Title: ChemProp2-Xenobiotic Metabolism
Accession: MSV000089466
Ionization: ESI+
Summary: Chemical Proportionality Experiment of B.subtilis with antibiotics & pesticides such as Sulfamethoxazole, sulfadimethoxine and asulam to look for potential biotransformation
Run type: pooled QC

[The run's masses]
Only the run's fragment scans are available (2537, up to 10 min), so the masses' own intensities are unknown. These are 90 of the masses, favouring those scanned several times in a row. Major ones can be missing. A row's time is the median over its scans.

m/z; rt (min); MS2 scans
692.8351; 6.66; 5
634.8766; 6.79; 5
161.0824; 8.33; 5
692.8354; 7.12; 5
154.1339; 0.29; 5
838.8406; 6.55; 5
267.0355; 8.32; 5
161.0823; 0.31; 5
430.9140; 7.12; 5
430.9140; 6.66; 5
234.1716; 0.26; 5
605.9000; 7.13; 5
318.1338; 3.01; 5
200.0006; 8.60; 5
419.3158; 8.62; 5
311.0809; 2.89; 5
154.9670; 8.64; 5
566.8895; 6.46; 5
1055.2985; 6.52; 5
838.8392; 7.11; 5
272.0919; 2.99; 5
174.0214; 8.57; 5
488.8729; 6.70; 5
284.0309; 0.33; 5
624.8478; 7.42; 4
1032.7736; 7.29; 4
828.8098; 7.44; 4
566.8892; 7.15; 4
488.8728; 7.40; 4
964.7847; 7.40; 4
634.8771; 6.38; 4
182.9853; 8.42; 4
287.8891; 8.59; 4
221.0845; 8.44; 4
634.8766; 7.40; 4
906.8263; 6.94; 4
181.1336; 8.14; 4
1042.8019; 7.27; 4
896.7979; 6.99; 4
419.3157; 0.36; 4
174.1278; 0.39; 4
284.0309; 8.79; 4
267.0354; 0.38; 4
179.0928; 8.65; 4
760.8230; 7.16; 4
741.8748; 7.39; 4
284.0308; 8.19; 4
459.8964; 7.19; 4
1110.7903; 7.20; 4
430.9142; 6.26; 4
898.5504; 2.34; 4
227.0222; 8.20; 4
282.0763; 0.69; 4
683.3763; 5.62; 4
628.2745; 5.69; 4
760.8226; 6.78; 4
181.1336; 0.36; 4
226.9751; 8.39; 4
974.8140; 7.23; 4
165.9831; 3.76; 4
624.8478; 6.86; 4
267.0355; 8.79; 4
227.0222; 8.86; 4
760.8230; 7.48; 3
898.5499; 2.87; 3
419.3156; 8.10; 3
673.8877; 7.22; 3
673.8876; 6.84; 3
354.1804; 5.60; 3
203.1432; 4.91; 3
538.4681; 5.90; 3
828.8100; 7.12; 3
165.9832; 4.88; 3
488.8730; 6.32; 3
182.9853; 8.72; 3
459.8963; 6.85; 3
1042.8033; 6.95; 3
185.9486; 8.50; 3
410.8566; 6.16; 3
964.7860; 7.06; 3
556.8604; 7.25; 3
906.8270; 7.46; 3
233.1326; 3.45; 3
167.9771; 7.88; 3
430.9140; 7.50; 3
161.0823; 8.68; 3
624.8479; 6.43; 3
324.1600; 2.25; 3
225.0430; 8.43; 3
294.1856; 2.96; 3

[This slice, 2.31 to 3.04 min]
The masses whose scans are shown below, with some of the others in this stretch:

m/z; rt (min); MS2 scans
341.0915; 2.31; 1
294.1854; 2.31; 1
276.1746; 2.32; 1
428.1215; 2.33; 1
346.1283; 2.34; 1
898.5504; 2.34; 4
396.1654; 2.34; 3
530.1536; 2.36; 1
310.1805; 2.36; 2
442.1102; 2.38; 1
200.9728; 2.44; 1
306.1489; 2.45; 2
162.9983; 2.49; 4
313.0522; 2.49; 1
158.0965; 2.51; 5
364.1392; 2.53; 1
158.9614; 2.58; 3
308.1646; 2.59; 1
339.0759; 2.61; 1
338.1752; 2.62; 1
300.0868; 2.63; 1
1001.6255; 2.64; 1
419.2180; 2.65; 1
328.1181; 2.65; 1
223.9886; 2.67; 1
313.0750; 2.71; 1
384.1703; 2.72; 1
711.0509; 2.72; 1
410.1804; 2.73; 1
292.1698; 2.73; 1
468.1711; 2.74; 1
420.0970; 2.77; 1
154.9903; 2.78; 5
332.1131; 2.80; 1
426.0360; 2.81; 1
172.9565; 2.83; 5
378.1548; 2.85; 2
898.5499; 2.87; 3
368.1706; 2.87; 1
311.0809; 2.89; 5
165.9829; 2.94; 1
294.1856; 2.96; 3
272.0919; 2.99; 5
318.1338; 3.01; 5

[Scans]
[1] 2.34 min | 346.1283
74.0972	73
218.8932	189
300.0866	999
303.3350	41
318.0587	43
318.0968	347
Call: Best ion formula, uncertain: C18H20NO6+. Confidence 0.73.
Annotated peaks: 74.0972 = C4H12N+; 300.0866 = C16H14NO5+ (C2H6O lost)
Ranked candidates for C18H19NO6 [M+H]+: CCOC(=O)c1cc(NC(=O)c2ccoc2C)cc(C(=O)OCC)c1 12%; something else 88%

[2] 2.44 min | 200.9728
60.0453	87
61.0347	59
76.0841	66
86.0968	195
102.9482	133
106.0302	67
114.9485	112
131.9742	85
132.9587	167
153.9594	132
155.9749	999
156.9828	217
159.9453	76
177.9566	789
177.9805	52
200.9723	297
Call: Likely inorganic or metal-containing ion. Confidence 0.80.

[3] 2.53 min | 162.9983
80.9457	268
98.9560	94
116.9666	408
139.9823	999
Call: Likely inorganic or metal-containing ion. Confidence 0.80.

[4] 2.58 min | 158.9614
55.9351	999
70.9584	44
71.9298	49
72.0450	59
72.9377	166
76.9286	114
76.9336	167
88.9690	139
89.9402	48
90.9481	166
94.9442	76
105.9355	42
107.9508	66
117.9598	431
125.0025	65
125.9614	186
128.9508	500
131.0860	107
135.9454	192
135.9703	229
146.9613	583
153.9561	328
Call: Likely salt cluster ion. Confidence 0.80.

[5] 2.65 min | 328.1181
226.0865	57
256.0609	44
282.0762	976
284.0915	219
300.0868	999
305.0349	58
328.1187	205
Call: Likely formula C18H17NO5 ([M+H]+, ion C18H18NO5+). Confidence 0.92.
Annotated peaks: 226.0865 = C14H12NO2+; 256.0609 = C14H10NO4+ (C4H8O lost); 282.0762 = C16H12NO4+ (C2H6O lost); 284.0915 = C16H14NO4+ (C2H4O lost); 300.0868 = C16H14NO5+ (C2H4 lost); 328.1187 = precursor

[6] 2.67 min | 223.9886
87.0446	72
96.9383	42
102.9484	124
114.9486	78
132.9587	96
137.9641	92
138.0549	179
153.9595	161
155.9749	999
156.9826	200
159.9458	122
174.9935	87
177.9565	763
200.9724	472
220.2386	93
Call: Likely inorganic or metal-containing ion. Confidence 0.80.

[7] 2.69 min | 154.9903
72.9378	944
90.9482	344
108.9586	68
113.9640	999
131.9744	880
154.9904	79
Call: Likely inorganic or metal-containing ion. Confidence 0.80.

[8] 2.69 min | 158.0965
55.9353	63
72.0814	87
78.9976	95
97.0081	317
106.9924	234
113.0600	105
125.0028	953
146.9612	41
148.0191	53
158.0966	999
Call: The ion is C11H12N+. Another ion of the same compound would help confirm this. Much of the strong signal is not assigned to this ion.

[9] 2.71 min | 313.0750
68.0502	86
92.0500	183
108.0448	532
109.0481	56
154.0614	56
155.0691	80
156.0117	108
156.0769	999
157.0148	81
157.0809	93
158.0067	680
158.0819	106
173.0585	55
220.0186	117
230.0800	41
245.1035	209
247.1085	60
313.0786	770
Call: Small ions: 156.0769 C6H10N3O2+, 154.0614 C6H8N3O2+, 108.0448 C6H6NO+, 92.0500 C6H6N+. Ranked ion formulas (unconfirmed): C9H14N4NaO7+ 0.15. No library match.

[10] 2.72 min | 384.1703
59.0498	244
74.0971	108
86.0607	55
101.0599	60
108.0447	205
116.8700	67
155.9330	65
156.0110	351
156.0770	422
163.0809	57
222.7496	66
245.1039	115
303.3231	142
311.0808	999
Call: Small ions: 156.0770 C6H10N3O2+, 108.0447 C6H6NO+, 101.0599 C5H9O2+, 86.0607 C4H8NO+. Formula: undetermined. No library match.

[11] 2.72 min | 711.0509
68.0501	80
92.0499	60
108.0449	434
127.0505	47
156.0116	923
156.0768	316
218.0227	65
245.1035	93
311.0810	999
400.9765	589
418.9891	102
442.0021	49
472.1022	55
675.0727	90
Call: Small ions: 156.0768 C6H10N3O2+, 108.0449 C6H6NO+, 92.0499 C6H6N+. Formula: undetermined. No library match.

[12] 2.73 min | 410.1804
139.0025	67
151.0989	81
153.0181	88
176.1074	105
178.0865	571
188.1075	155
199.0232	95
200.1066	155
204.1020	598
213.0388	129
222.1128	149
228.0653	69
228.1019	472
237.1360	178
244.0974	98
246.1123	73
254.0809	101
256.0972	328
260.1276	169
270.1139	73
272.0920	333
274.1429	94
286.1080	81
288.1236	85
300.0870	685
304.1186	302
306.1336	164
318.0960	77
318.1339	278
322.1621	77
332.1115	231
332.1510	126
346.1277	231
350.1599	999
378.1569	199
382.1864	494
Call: Likely formula C20H27NO8 ([M+H]+, ion C20H28NO8+). Confidence 0.84.
Annotated peaks: 153.0181 = C7H5O4+; 176.1074 = C11H14NO+; 178.0865 = C10H12NO2+; 188.1075 = C12H14NO+; 199.0232 = C8H7O6+; 200.1066 = C13H14NO+; 204.1020 = C12H14NO2+; 213.0388 = C9H9O6+; 222.1128 = C12H16NO3+; 228.1019 = C14H14NO2+; 237.1360 = C13H19NO3+•; 244.0974 = C14H14NO3+; 246.1123 = C14H16NO3+; 288.1236 = C16H18NO4+; 304.1186 = C16H18NO5+; 306.1336 = C16H20NO5+; 318.1339 = C17H20NO5+ (C3H8O3 lost); 350.1599 = C18H24NO6+ (C2H4O2 lost); 382.1864 = C19H28NO7+ (CO lost)

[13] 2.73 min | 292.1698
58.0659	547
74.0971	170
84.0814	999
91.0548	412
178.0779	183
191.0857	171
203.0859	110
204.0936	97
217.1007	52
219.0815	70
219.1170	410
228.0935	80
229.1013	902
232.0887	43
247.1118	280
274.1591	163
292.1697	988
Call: Likely formula C20H21NO ([M+H]+, ion C20H22NO+). Confidence 0.92.
Annotated peaks: 58.0659 = C3H8N+; 74.0971 = C4H12N+; 84.0814 = C5H10N+; 91.0548 = C7H7+; 178.0779 = C14H10+•; 191.0857 = C15H11+; 203.0859 = C16H11+ (C4H11NO lost); 217.1007 = C17H13+ (C3H9NO lost); 219.0815 = C16H11O+ (C4H11N lost); 219.1170 = C17H15+ (C3H7NO lost); 229.1013 = C18H13+; 247.1118 = C18H15O+ (C2H7N lost); 274.1591 = C20H20N+ (H2O lost); 292.1697 = precursor
Ranked candidates for C20H21NO [M+H]+: CN(C)CCC=C1c2ccccc2C2OC2c2ccccc21 24%; CN(C)CCC=C1c2ccccc2CC(=O)c2ccccc21 (in silico) 14%; something else 62%

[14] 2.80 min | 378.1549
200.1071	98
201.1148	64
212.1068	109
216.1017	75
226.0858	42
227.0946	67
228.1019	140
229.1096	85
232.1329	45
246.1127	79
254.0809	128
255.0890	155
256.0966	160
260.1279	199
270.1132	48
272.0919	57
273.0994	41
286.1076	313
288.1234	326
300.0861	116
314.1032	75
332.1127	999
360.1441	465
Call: Likely formula C19H23NO7 ([M+H]+, ion C19H24NO7+). Confidence 0.89.
Annotated peaks: 200.1071 = C13H14NO+; 212.1068 = C14H14NO+; 216.1017 = C13H14NO2+; 226.0858 = C14H12NO2+; 228.1019 = C14H14NO2+; 232.1329 = C14H18NO2+; 246.1127 = C14H16NO3+; 255.0890 = C15H13NO3+•; 256.0966 = C15H14NO3+; 260.1279 = C15H18NO3+; 270.1132 = C16H16NO3+; 272.0919 = C15H14NO4+; 286.1076 = C16H16NO4+ (C3H8O3 lost); 288.1234 = C16H18NO4+ (C3H6O3 lost); 314.1032 = C17H16NO5+; 332.1127 = C17H18NO6+ (C2H6O lost); 360.1441 = C19H22NO6+ (H2O lost)

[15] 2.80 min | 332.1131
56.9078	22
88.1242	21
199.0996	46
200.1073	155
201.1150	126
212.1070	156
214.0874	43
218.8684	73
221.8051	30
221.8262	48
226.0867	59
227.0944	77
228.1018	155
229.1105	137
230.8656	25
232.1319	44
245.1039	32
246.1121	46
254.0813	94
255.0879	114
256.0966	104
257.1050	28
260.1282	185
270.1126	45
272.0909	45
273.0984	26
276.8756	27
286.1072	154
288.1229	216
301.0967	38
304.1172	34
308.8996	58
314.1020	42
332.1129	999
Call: The ion is C17H18NO6+. Confidence 0.99.
Annotated peaks: 199.0996 = C13H13NO+•; 200.1073 = C13H14NO+; 201.1150 = C13H15NO+•; 212.1070 = C14H14NO+; 214.0874 = C13H12NO2+; 226.0867 = C14H12NO2+; 227.0944 = C14H13NO2+•; 228.1018 = C14H14NO2+; 229.1105 = C14H15NO2+•; 246.1121 = C14H16NO3+ (C3H2O3 lost); 254.0813 = C15H12NO3+ (C2H6O3 lost); 256.0966 = C15H14NO3+ (C2H4O3 lost); 257.1050 = C15H15NO3+•; 260.1282 = C15H18NO3+ (C2O3 lost); 270.1126 = C16H16NO3+ (CH2O3 lost); 286.1072 = C16H16NO4+ (CH2O2 lost); 288.1229 = C16H18NO4+ (CO2 lost); 314.1020 = C17H16NO5+ (H2O lost); 332.1129 = precursor

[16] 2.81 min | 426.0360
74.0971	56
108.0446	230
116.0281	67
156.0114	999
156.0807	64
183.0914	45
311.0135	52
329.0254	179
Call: Likely formula C15H15N5O4S3 ([M+H]+, ion C15H16N5O4S3+). Confidence 0.98. Likely class: Benzene and substituted derivatives.
Annotated peaks: 108.0446 = C6H6NO+; 116.0281 = C3H6N3S+; 156.0114 = C6H6NO2S+; 156.0807 = C11H10N+; 329.0254 = C10H11N5O4S2+•
Ranked candidates for C15H15N5O4S3 [M+H]+: Cc1nnc(NS(=O)(=O)c2ccc(NS(=O)(=O)c3ccc(N)cc3)cc2)s1 (in silico) 22%; something else 78%

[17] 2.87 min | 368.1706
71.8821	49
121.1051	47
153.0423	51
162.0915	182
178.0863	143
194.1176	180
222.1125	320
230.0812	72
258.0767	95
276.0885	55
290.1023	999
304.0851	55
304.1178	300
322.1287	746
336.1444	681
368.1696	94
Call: Likely formula C18H25NO7 ([M+H]+, ion C18H26NO7+). Confidence 0.77.
Annotated peaks: 162.0915 = C10H12NO+; 178.0863 = C10H12NO2+; 194.1176 = C11H16NO2+; 222.1125 = C12H16NO3+; 290.1023 = C15H16NO5+; 304.1178 = C16H18NO5+; 322.1287 = C16H20NO6+ (C2H6O lost); 336.1444 = C17H22NO6+ (CH4O lost); 368.1696 = precursor

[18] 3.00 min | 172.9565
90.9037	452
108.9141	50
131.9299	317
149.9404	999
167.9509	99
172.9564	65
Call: Likely inorganic or metal-containing ion. Confidence 0.80.

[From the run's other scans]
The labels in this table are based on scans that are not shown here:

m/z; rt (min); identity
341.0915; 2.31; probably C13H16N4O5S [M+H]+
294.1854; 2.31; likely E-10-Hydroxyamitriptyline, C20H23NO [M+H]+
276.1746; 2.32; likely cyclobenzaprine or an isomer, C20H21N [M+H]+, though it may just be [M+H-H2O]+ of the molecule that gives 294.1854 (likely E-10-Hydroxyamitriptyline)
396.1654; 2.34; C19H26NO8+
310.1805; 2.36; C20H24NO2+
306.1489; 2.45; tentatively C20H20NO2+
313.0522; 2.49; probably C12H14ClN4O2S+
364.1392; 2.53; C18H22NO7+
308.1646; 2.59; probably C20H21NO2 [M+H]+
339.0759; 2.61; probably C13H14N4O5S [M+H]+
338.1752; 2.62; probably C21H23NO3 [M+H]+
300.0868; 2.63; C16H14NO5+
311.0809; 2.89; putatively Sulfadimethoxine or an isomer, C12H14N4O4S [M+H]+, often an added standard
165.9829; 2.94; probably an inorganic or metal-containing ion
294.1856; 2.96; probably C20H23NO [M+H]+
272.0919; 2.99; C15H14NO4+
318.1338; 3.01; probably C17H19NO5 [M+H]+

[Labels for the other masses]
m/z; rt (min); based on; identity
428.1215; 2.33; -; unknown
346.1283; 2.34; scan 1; tentatively C18H20NO6+
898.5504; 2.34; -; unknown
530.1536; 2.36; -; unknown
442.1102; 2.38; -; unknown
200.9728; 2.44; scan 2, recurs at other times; probably an inorganic or metal-containing ion (perhaps background, or a peak's tail)
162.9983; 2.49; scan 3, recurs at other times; probably an inorganic or metal-containing ion (perhaps background, or a peak's tail)
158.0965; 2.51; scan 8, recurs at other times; probably C11H12N+ (the spectrum may be mixed) (perhaps background, or a peak's tail)
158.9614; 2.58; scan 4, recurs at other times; probably a salt cluster ion (perhaps background, or a peak's tail)
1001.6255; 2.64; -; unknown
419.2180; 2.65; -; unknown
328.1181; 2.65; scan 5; probably C18H17NO5 [M+H]+
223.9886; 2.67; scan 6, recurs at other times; probably an inorganic or metal-containing ion (perhaps background, or a peak's tail)
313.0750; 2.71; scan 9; unknown
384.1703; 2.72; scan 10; unknown
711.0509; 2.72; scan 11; unknown
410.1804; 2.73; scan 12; probably C20H27NO8 [M+H]+
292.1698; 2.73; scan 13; probably C20H21NO [M+H]+
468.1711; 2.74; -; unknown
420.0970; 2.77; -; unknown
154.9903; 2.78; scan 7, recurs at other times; probably an inorganic or metal-containing ion (perhaps background, or a peak's tail)
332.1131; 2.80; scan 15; C17H18NO6+
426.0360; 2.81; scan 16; probably C15H15N5O4S3 [M+H]+
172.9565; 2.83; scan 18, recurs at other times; probably an inorganic or metal-containing ion (perhaps background, or a peak's tail)
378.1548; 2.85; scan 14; probably C19H23NO7 [M+H]+
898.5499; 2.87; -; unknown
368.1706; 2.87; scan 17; probably C18H25NO7 [M+H]+